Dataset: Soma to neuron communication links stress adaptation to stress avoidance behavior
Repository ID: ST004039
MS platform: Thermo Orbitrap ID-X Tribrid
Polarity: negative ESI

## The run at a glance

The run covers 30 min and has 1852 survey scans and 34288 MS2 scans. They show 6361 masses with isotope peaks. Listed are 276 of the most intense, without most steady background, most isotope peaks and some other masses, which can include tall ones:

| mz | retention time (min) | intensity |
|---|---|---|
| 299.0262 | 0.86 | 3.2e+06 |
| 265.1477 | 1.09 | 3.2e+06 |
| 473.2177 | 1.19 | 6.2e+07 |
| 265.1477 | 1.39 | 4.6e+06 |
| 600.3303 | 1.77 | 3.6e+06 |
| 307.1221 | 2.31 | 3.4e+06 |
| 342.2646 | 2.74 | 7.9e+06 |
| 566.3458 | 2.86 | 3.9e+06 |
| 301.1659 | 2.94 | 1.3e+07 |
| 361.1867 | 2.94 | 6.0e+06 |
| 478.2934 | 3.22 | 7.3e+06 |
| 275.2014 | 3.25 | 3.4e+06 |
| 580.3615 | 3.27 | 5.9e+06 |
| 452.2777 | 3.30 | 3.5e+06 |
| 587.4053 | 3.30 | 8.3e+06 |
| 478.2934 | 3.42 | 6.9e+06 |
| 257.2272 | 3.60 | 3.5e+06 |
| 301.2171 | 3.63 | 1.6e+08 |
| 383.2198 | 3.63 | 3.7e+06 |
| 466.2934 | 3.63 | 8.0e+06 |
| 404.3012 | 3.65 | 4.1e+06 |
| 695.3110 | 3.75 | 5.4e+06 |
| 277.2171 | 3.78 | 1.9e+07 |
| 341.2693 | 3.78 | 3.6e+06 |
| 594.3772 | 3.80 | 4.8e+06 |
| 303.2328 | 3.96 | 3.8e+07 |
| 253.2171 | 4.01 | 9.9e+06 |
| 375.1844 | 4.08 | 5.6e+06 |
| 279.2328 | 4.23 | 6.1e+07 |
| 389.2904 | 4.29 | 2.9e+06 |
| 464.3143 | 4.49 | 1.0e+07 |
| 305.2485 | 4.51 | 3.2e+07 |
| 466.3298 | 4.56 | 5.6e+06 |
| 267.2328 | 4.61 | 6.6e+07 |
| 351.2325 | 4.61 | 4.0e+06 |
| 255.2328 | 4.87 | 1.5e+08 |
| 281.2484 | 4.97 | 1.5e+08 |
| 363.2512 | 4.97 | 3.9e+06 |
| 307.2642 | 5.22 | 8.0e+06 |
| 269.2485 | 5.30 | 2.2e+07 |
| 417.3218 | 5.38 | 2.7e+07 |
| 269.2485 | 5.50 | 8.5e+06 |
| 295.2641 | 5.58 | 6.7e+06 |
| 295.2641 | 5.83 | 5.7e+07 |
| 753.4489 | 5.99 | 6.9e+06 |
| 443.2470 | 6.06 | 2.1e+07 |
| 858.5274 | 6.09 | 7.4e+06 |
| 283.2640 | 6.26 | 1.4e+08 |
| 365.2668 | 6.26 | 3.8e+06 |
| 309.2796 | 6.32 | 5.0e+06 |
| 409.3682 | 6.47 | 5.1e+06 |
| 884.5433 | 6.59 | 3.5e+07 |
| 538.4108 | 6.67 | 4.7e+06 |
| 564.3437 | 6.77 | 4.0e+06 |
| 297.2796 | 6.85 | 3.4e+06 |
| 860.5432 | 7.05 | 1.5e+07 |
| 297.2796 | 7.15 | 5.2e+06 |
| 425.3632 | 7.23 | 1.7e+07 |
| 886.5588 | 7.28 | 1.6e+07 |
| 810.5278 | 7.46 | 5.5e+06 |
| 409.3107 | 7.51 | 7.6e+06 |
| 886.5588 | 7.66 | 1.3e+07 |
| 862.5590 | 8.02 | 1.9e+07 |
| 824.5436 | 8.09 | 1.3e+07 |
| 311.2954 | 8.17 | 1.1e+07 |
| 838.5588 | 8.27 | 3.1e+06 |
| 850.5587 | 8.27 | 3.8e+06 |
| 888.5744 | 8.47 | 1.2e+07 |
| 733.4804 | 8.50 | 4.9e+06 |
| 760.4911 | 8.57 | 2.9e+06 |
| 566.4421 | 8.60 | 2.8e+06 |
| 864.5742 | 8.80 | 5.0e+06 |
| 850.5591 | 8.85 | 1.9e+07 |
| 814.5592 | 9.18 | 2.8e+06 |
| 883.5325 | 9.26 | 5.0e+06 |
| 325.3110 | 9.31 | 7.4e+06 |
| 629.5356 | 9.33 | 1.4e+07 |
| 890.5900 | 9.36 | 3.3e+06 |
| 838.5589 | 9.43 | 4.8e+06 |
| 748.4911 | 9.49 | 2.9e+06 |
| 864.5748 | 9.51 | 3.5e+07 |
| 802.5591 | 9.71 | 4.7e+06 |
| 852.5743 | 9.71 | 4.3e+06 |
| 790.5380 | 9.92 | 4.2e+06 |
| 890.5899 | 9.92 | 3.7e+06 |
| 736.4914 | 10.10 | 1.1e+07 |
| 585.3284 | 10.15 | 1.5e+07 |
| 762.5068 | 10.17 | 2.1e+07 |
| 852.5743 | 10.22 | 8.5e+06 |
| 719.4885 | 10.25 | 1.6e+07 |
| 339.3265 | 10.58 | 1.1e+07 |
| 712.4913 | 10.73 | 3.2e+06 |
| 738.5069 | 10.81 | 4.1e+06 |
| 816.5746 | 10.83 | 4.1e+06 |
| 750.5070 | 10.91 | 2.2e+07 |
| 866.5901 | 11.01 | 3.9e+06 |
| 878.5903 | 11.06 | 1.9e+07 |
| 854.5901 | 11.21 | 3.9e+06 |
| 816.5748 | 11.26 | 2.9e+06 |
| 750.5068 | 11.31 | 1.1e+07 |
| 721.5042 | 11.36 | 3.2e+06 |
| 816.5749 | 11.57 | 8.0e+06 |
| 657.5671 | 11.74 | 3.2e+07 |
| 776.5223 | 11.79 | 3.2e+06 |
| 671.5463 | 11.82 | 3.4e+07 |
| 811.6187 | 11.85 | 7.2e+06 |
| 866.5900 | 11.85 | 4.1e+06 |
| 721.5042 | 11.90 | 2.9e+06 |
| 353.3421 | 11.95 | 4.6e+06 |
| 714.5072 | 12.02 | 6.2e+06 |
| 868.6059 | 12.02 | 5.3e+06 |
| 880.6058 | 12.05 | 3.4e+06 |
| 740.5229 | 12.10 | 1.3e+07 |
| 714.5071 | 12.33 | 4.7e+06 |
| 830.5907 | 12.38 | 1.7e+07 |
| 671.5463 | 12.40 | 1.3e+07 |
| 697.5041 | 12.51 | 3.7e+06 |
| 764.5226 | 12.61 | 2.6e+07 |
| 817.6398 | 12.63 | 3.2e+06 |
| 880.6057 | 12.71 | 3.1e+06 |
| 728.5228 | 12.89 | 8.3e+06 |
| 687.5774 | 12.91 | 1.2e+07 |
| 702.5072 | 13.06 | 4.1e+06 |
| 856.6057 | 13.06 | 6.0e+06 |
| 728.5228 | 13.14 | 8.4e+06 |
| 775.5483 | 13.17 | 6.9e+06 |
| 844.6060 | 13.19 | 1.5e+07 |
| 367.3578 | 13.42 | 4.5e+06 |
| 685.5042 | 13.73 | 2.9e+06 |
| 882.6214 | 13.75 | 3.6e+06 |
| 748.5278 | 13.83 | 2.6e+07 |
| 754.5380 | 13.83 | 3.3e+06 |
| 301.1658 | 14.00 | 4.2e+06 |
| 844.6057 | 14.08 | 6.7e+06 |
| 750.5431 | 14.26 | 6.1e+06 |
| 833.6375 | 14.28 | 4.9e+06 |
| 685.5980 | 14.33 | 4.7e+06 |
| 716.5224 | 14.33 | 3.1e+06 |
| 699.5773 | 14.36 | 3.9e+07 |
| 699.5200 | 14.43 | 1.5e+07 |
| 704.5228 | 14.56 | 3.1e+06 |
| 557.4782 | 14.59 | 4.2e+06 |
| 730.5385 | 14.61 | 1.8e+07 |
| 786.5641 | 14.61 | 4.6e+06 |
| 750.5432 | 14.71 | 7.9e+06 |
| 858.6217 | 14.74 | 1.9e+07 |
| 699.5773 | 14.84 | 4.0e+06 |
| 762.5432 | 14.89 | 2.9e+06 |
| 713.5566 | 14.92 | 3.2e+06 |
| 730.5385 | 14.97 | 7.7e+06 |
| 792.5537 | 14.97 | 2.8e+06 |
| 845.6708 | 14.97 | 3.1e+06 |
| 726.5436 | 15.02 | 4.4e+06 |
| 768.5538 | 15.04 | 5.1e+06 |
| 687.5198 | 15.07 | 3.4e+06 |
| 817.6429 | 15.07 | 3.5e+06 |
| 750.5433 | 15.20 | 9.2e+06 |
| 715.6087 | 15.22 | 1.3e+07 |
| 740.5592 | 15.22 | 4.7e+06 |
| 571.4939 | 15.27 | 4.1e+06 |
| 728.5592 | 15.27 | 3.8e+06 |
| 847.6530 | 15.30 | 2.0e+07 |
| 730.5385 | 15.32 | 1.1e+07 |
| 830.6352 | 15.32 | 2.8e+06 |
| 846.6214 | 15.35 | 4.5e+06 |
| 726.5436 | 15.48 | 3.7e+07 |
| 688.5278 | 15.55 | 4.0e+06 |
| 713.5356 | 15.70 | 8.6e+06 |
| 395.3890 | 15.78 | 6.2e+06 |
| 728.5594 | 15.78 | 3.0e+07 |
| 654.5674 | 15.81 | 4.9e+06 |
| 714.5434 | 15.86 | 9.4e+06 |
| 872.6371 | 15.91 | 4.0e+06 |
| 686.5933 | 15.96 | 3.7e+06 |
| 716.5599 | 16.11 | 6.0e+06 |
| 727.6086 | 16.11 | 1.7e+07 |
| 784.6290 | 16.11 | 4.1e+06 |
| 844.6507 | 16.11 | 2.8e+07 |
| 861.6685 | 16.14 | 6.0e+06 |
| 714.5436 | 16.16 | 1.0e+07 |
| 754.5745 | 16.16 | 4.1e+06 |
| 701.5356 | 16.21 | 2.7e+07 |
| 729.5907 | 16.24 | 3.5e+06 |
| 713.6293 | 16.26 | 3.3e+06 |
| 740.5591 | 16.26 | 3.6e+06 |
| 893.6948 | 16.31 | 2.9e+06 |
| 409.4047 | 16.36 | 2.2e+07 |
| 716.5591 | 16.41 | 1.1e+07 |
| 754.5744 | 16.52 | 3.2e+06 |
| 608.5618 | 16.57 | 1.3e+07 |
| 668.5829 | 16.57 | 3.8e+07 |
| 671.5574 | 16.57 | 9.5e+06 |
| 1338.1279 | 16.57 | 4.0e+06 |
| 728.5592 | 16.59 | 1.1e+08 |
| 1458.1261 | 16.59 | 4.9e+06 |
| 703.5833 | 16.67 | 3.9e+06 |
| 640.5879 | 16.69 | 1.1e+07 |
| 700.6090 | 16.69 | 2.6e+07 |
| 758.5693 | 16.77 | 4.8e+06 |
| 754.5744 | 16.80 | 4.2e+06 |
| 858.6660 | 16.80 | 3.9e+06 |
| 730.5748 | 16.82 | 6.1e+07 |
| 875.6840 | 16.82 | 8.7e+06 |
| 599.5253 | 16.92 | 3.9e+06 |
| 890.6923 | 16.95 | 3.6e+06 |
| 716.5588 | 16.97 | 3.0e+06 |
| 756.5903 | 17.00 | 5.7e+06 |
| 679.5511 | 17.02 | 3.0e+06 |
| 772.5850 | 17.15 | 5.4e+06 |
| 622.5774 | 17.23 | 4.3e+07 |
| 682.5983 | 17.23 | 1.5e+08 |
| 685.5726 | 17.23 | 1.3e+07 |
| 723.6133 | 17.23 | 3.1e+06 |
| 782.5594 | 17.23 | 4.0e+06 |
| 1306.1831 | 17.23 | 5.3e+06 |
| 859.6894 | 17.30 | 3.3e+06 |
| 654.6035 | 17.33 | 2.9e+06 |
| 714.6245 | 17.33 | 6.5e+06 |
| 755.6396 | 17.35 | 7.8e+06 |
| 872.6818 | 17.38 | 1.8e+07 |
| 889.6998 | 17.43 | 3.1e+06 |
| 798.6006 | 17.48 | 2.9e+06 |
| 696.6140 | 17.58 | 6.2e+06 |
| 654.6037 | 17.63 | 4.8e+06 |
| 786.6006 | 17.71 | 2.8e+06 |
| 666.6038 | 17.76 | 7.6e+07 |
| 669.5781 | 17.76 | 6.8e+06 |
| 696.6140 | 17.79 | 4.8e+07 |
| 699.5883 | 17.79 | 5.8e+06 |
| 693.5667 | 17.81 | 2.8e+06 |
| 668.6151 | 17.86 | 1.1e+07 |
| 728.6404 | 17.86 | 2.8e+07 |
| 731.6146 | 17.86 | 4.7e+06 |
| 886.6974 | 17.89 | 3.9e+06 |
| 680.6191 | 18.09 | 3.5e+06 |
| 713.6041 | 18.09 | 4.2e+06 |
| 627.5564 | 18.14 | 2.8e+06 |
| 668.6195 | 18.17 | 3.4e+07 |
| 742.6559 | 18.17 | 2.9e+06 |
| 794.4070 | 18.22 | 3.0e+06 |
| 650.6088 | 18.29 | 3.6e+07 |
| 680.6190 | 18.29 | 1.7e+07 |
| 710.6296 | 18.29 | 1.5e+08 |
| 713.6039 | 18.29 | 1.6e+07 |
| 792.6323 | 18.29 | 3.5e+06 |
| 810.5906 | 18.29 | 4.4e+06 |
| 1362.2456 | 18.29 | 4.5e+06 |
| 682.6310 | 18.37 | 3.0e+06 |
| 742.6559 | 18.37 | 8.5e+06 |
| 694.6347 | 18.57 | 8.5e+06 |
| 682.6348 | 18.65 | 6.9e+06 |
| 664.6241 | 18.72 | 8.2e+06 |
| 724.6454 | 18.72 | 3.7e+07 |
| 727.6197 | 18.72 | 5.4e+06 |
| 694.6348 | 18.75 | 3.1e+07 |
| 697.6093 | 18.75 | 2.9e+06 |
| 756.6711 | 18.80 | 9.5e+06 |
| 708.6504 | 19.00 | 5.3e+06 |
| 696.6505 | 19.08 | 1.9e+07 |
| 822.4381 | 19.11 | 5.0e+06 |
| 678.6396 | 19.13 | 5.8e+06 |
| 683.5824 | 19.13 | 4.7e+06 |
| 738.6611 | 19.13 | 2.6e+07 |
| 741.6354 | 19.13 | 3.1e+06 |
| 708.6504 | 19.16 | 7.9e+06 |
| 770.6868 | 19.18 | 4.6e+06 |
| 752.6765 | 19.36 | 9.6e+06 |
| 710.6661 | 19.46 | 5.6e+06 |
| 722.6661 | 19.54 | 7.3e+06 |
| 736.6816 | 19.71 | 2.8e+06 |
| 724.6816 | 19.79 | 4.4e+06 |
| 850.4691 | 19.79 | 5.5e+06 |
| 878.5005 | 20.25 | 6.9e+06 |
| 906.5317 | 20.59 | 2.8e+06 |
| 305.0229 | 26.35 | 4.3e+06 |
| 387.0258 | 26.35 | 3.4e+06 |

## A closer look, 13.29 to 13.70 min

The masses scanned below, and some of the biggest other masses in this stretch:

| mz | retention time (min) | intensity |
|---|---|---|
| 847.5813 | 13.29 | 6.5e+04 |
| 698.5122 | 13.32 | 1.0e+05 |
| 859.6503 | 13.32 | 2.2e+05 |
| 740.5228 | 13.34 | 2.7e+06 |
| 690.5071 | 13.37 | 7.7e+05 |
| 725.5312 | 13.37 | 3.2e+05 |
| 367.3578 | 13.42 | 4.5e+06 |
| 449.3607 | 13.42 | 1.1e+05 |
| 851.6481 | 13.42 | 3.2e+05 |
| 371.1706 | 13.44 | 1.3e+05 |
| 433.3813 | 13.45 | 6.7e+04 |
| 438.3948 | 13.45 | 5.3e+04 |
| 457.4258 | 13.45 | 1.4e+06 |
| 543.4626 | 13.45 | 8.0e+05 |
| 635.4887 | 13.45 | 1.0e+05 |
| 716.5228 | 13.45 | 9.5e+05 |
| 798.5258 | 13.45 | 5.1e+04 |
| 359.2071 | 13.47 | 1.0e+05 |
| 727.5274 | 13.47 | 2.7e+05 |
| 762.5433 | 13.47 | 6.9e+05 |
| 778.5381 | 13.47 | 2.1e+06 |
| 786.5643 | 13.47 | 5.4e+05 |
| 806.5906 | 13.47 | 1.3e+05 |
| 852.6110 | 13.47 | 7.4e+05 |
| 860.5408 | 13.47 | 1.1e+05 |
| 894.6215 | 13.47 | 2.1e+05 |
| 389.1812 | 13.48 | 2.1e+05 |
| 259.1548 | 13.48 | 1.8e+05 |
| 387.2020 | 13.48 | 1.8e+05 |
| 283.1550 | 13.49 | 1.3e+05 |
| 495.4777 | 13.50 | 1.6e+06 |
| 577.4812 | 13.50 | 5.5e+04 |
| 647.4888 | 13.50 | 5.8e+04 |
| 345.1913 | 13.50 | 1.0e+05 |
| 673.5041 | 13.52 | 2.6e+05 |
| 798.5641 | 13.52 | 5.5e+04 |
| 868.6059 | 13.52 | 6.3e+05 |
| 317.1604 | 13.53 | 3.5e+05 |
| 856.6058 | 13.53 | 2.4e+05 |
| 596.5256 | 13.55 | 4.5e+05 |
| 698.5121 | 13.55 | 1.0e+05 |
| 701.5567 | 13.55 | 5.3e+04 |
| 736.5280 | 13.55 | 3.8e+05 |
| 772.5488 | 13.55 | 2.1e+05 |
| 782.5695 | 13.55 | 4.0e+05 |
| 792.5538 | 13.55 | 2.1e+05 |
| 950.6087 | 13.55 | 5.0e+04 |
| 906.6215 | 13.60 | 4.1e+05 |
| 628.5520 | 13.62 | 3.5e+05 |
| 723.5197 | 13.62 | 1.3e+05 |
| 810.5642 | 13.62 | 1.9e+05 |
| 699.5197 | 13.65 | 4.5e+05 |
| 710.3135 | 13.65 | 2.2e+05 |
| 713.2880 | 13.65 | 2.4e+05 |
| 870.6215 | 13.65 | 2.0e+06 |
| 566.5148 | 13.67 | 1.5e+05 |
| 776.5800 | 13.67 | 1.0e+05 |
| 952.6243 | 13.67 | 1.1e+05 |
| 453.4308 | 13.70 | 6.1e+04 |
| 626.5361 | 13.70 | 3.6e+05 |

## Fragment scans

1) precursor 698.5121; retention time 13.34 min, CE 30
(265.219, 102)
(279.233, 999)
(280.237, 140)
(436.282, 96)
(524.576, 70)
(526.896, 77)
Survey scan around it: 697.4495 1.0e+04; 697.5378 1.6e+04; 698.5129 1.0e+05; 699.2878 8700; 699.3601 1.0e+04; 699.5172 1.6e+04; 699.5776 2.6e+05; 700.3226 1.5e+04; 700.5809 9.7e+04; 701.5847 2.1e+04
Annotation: C39H73NO7P-; most likely C39H74NO7P as [M-H]-. No structure assigned. Confidence 0.95. Class: Glycerophospholipids.
Peak formulas, by exact mass: 279.233 C18H31O2-; 436.282 C21H43NO6P-

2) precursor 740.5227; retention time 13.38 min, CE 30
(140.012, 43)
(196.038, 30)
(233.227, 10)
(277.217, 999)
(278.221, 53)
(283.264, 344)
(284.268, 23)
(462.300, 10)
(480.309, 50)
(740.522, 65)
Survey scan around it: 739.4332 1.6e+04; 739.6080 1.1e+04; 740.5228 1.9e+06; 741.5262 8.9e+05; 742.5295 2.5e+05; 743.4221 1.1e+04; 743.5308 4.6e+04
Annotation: The fragments point to phosphatidylethanolamine: PE 18:0_18:3, C41H76NO8P, [M-H]-.
Peak formulas, by exact mass: 140.012 C2H7NO4P-; 277.217 C18H29O2-; 283.264 C18H35O2-; 480.309 C23H47NO7P-; 740.522 C41H75NO8P- precursor

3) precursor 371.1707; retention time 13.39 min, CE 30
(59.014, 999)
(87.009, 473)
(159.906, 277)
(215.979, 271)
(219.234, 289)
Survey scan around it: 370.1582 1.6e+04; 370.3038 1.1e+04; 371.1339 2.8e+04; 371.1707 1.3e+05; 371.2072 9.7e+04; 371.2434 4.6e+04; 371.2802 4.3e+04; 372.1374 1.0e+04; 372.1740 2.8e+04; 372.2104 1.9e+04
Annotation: Ion formula C18H27O8-; adduct and structure open. Confidence 0.90.
Peak formulas, by exact mass: 59.014 C2H3O2-; 87.009 C3H3O3-

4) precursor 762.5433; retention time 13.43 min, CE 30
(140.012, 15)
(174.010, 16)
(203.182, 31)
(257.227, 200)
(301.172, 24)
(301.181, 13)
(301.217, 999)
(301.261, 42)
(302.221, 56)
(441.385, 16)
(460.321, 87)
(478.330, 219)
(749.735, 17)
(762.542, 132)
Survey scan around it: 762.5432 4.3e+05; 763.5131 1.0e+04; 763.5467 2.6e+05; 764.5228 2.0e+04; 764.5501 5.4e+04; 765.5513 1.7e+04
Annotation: C44H77NO7P-; most likely C44H78NO7P as [M-H]-. No structure assigned. Confidence 0.99. Class: Glycerophospholipids.
Peak formulas, by exact mass: 257.227 C19H29-; 301.217 C20H29O2-; 460.321 C24H47NO5P-; 478.330 C24H49NO6P-; 762.542 C44H77NO7P- precursor

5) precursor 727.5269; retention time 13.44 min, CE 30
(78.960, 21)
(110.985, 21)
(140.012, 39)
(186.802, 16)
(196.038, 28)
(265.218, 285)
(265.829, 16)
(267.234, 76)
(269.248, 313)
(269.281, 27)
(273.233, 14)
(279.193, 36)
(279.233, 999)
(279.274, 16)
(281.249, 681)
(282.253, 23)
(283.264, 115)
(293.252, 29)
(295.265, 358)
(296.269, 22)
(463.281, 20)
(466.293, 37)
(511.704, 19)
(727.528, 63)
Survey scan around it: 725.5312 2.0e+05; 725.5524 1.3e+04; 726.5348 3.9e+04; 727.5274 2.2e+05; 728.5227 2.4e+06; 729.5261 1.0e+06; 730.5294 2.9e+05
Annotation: C41H76O8P-; most likely C41H77O8P as [M-H]-. No structure assigned. Confidence 0.94. Class: Glycerophospholipids.
Chance of each structure for C41H77O8P [M-H]-: CCCCCC=CCC=CCCCCCCCCCC(=O)OC(COC(=O)CCCCCCCCCCCCCCCC)COP(=O)(O)OC, p=0.10; CCCCCCCCC=CCCCCCCCC(=O)OCC(COP(=O)(O)OC)OC(=O)CCCCCCCC=CCCCCCCCCC, p=0.08; CCCCC=CCC=CCCCCCCCC(=O)OC(COC(=O)CCCCCCCCCCCCCCCCCC)COP(=O)(O)OCC, p=0.06; CCCCC=CCC=CCCCCCCCC(=O)OC(COC(=O)CCCCCCCCCCCCCCCCCCC)COP(=O)(O)OC, p=0.04; none of these, p=0.72
Peak formulas, by exact mass: 265.218 C17H29O2-; 267.234 C17H31O2-; 269.248 C17H33O2-; 279.233 C18H31O2-; 281.249 C18H33O2-; 283.264 C18H35O2-; 295.265 C19H35O2-; 727.528 C41H76O8P- precursor

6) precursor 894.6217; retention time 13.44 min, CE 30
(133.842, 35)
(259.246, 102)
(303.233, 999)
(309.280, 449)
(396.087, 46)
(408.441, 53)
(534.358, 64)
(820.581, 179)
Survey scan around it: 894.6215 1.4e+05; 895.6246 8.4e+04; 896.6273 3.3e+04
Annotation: Ion formula C50H89NO10P-; adduct and structure open. Confidence 1.00. Class: Glycerophospholipids.
Peak formulas, by exact mass: 303.233 C20H31O2-; 309.280 C20H37O2-

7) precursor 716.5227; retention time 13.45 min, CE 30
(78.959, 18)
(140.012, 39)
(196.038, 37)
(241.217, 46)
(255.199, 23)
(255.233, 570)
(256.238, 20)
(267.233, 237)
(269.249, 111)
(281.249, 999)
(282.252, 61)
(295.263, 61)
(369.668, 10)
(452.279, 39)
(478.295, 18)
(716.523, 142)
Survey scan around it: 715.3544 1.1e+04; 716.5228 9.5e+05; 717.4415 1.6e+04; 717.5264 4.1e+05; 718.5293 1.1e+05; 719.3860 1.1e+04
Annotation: Lipid: PE 16:0_18:1 (C39H76NO8P, [M-H]-).
Peak formulas, by exact mass: 241.217 C15H29O2-; 255.233 C16H31O2-; 267.233 C17H31O2-; 269.249 C17H33O2-; 281.249 C18H33O2-; 716.523 C39H75NO8P- precursor

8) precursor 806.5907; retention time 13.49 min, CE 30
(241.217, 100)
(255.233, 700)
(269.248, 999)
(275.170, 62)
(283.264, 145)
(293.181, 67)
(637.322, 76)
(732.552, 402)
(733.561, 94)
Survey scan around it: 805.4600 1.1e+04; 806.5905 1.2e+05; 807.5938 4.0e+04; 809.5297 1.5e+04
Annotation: phosphatidylcholine; PC 16:0_17:0; C41H82NO8P; [M+CH3COO]-. Branching and the place of the chain on the backbone are not determined.
Peak formulas, by exact mass: 241.217 C15H29O2-; 255.233 C16H31O2-; 269.248 C17H33O2-; 283.264 C18H35O2-

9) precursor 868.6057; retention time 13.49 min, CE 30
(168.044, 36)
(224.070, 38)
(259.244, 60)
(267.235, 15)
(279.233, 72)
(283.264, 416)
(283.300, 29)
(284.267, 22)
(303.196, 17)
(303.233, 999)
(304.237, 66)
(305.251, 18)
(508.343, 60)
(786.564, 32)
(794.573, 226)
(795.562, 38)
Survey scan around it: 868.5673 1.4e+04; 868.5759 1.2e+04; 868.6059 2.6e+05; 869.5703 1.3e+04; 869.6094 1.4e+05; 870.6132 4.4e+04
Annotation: PC 18:0_20:4, C46H84NO8P, [M+CH3COO]-; phosphatidylcholine by its class-specific fragments.
Peak formulas, by exact mass: 279.233 C18H31O2-; 283.264 C18H35O2-; 303.233 C20H31O2-

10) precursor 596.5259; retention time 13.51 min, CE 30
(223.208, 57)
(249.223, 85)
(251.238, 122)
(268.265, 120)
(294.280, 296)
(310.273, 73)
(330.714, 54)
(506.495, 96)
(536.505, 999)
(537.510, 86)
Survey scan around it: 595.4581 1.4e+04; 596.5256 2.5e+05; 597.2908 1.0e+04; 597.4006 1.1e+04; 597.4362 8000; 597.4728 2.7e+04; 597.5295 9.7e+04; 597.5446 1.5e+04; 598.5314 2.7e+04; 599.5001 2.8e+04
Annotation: C36H70NO5-; most likely C34H67NO3 as [M+CH3COO]-. No structure assigned. Confidence 0.99. Class: Sphingolipids.
Peak formulas, by exact mass: 249.223 C17H29O-; 251.238 C17H31O-; 268.265 C17H34NO-; 294.280 C19H36NO-; 506.495 C33H64NO2- (loss of C3H6O3); 536.505 C34H66NO3- (loss of C2H4O2)

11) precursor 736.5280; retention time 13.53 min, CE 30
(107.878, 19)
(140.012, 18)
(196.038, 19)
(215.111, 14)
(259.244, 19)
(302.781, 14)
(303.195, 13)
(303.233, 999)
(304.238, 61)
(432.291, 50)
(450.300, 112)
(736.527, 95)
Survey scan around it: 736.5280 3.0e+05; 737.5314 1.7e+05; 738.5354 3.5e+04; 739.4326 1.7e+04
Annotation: C42H75NO7P-; most likely C42H76NO7P as [M-H]-. No structure assigned. Confidence 0.99. Class: Glycerophospholipids.
Peak formulas, by exact mass: 303.233 C20H31O2-; 450.300 C22H45NO6P-; 736.527 C42H75NO7P- precursor

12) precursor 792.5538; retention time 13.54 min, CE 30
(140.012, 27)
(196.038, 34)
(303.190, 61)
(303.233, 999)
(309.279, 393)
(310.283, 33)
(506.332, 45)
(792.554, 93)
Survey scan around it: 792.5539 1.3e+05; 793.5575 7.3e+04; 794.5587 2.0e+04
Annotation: PE 20:1_20:4, C45H80NO8P, [M-H]-; phosphatidylethanolamine by its class-specific fragments.
Peak formulas, by exact mass: 303.233 C20H31O2-; 309.279 C20H37O2-; 792.554 C45H79NO8P- precursor

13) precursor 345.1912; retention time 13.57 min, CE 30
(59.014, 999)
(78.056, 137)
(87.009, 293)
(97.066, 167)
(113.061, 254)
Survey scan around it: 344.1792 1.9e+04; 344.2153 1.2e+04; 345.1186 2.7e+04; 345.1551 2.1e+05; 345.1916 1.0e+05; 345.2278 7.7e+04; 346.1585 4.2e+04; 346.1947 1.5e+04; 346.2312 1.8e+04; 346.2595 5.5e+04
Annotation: Ion formula C17H29O7-; adduct and structure open. Confidence 0.97.
Peak formulas, by exact mass: 59.014 C2H3O2-; 87.009 C3H3O3-; 97.066 C6H9O-; 113.061 C6H9O2-

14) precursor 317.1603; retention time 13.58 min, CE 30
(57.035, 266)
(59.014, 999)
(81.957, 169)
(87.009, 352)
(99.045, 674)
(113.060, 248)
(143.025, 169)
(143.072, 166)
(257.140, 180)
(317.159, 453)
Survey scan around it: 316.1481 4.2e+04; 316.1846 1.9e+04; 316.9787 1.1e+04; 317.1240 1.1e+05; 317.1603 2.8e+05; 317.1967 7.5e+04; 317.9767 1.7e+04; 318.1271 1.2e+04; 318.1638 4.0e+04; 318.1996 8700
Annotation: Ion formula C15H25O7-; adduct and structure open. Confidence 0.92.
Peak formulas, by exact mass: 57.035 C3H5O-; 59.014 C2H3O2-; 87.009 C3H3O3-; 99.045 C5H7O2-; 113.060 C6H9O2-; 143.072 C7H11O3-; 317.159 C15H25O7- precursor

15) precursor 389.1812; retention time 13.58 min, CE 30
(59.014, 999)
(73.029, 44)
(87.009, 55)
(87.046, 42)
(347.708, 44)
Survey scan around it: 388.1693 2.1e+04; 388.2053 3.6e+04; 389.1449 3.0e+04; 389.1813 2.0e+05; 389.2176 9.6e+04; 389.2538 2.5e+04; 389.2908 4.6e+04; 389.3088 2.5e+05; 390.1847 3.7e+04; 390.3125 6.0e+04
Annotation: Ion formula C18H29O9-; adduct and structure open. Confidence 0.97.
Peak formulas, by exact mass: 59.014 C2H3O2-; 73.029 C3H5O2-; 87.009 C3H3O3-; 87.046 C4H7O2-

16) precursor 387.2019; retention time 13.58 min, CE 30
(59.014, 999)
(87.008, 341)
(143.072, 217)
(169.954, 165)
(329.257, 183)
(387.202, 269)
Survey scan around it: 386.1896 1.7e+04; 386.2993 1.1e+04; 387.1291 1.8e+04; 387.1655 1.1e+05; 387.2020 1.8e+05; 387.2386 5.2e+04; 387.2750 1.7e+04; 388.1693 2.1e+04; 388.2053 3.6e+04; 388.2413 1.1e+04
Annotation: Ion formula C19H31O8-; adduct and structure open. Confidence 0.98.
Peak formulas, by exact mass: 59.014 C2H3O2-; 87.008 C3H3O3-; 143.072 C7H11O3-; 387.202 C19H31O8- precursor

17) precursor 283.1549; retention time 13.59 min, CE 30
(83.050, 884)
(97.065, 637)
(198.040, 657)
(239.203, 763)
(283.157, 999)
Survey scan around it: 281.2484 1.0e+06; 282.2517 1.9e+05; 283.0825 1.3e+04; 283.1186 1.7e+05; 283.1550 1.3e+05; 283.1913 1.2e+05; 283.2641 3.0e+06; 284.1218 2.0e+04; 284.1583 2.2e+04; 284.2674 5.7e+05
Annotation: Ion formula C15H23O5-; adduct and structure open. Confidence 0.92.
Peak formulas, by exact mass: 83.050 C5H7O-; 97.065 C6H9O-; 283.157 C15H23O5- precursor

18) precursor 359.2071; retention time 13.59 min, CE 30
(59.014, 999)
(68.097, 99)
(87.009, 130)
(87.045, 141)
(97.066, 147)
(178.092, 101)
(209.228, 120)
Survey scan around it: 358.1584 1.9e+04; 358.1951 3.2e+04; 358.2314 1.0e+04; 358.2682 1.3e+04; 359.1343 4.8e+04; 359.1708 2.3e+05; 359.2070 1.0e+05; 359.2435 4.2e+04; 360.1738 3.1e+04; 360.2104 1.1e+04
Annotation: Ion formula C18H31O7-; adduct and structure open. Confidence 0.98.
Peak formulas, by exact mass: 59.014 C2H3O2-; 87.009 C3H3O3-; 87.045 C4H7O2-; 97.066 C6H9O-; 209.228 C15H29-

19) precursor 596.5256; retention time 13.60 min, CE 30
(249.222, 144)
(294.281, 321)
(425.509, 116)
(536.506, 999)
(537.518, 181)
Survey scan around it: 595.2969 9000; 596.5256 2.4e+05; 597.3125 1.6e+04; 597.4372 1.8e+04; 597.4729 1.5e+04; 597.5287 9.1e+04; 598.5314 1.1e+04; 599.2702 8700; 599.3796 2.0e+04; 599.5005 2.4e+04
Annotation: C36H70NO5-; most likely C34H67NO3 as [M+CH3COO]-. No structure assigned. Confidence 1.00. Class: Sphingolipids.
Peak formulas, by exact mass: 249.222 C17H29O-; 294.281 C19H36NO-; 536.506 C34H66NO3- (loss of C2H4O2)

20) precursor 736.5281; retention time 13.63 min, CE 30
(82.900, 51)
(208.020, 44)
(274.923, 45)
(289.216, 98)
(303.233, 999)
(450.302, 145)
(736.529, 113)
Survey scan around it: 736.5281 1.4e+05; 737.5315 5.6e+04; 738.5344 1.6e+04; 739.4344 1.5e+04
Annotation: C42H75NO7P-; most likely C42H76NO7P as [M-H]-. No structure assigned. Confidence 0.92. Class: Glycerophospholipids.
Peak formulas, by exact mass: 303.233 C20H31O2-; 736.529 C42H75NO7P- precursor

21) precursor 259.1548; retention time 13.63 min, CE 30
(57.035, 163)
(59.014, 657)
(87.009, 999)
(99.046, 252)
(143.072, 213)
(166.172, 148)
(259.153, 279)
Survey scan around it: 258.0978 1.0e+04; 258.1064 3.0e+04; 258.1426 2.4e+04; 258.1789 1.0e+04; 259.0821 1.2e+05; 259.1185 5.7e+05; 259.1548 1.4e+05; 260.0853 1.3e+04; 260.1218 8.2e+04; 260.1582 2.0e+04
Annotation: Ion formula C13H23O5-; adduct and structure open. Confidence 1.00.
Peak formulas, by exact mass: 57.035 C3H5O-; 59.014 C2H3O2-; 87.009 C3H3O3-; 99.046 C5H7O2-; 143.072 C7H11O3-; 259.153 C13H23O5- precursor

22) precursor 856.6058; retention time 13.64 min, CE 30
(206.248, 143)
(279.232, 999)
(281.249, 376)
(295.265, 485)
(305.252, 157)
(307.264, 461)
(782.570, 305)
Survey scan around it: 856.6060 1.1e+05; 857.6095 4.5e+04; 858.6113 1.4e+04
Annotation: Lipid: PC 18:2_19:1 (C45H84NO8P, [M+CH3COO]-).
Peak formulas, by exact mass: 279.232 C18H31O2-; 281.249 C18H33O2-; 295.265 C19H35O2-; 307.264 C20H35O2-; 782.570 C44H81NO8P- (loss of C3H6O2)

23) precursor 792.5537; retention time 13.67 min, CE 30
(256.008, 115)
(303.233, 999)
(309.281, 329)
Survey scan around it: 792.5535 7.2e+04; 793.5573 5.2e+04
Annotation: A weak lead: PE 40:5, C45H80NO8P, [M-H]-. Confidence 0.51.
Peak formulas, by exact mass: 303.233 C20H31O2-

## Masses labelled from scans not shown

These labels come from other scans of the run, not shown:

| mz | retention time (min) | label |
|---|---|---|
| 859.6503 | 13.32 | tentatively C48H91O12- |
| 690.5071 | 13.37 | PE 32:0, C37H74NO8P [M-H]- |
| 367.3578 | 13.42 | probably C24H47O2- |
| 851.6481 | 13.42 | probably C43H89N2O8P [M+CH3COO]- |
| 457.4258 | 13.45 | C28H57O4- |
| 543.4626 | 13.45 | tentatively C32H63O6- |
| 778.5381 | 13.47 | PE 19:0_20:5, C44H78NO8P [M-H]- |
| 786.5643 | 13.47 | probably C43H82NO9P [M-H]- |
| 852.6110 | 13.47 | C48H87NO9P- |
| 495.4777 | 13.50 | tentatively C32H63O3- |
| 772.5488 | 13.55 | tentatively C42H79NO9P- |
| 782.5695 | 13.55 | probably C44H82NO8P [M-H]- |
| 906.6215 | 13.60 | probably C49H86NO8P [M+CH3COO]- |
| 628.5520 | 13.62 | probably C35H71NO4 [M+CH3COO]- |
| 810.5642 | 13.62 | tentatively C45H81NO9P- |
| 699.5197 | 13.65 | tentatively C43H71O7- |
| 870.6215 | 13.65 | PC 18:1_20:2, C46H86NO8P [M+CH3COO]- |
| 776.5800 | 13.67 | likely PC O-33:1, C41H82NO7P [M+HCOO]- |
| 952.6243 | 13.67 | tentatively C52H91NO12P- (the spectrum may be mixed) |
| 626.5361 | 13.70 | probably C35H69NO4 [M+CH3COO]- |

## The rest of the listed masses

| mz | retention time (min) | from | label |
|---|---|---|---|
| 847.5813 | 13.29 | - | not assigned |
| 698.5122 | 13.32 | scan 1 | probably C39H74NO7P [M-H]- |
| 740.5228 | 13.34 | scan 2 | PE 18:0_18:3, C41H76NO8P [M-H]- |
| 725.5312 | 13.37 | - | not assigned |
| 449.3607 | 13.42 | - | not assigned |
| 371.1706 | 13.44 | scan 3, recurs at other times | C18H27O8- (perhaps background, or a peak's tail) |
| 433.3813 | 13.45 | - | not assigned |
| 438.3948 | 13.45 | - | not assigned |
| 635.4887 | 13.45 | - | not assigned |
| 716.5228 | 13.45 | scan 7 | PE 16:0_18:1, C39H76NO8P [M-H]- |
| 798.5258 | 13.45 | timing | probably [M-H+CH3COONa]- of the molecule that gives 716.5228 (PE 16:0_18:1) |
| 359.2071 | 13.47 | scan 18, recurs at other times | C18H31O7- (perhaps background, or a peak's tail) |
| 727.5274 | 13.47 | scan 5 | probably C41H77O8P [M-H]- |
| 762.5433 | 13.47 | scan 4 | probably C44H78NO7P [M-H]- |
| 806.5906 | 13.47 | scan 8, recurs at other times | PC 16:0_17:0, C41H82NO8P [M+CH3COO]- (perhaps background, or a peak's tail) |
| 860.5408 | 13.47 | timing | probably [M-H+CH3COONa]- of the molecule that gives 778.5381 (PE 19:0_20:5) |
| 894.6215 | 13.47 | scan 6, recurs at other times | C50H89NO10P- (perhaps background, or a peak's tail) |
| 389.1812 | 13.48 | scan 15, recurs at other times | C18H29O9- (perhaps background, or a peak's tail) |
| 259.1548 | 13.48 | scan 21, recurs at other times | C13H23O5- (perhaps background, or a peak's tail) |
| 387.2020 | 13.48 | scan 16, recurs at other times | C19H31O8- (perhaps background, or a peak's tail) |
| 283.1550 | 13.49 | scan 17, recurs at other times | C15H23O5- (perhaps background, or a peak's tail) |
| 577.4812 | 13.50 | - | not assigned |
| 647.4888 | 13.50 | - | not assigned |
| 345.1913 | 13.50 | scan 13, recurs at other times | C17H29O7- (perhaps background, or a peak's tail) |
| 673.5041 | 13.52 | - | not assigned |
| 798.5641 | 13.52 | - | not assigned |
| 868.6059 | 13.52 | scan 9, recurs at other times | PC 18:0_20:4, C46H84NO8P [M+CH3COO]- (perhaps background, or a peak's tail) |
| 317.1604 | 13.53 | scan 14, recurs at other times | C15H25O7- (perhaps background, or a peak's tail) |
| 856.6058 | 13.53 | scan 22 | PC 18:2_19:1, C45H84NO8P [M+CH3COO]- |
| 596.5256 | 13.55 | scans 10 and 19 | probably C34H67NO3 [M+CH3COO]- |
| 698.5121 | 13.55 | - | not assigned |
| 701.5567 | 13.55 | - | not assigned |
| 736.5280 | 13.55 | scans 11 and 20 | probably C42H76NO7P [M-H]- |
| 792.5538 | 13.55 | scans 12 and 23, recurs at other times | PE 20:1_20:4, C45H80NO8P [M-H]- (perhaps background, or a peak's tail) |
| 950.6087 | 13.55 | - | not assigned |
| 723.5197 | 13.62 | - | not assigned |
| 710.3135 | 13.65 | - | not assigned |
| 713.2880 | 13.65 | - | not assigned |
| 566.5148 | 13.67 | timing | probably [M-H]- of the molecule that gives 626.5361 (C35H69NO4) |
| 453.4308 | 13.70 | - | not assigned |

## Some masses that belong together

- At 13.45 min, 2 masses probably come from one molecule, PE 16:0_18:1 (C39H76NO8P): 716.5228 [M-H]- and 798.5258 [M-H+CH3COONa]-.
- At 13.47 min, 2 masses probably come from one molecule, PE 19:0_20:5 (C44H78NO8P): 778.5381 [M-H]- and 860.5408 [M-H+CH3COONa]-.
- At 13.70 min, 2 masses probably come from one molecule, C35H69NO4: 626.5361 [M+CH3COO]- and 566.5148 [M-H]-.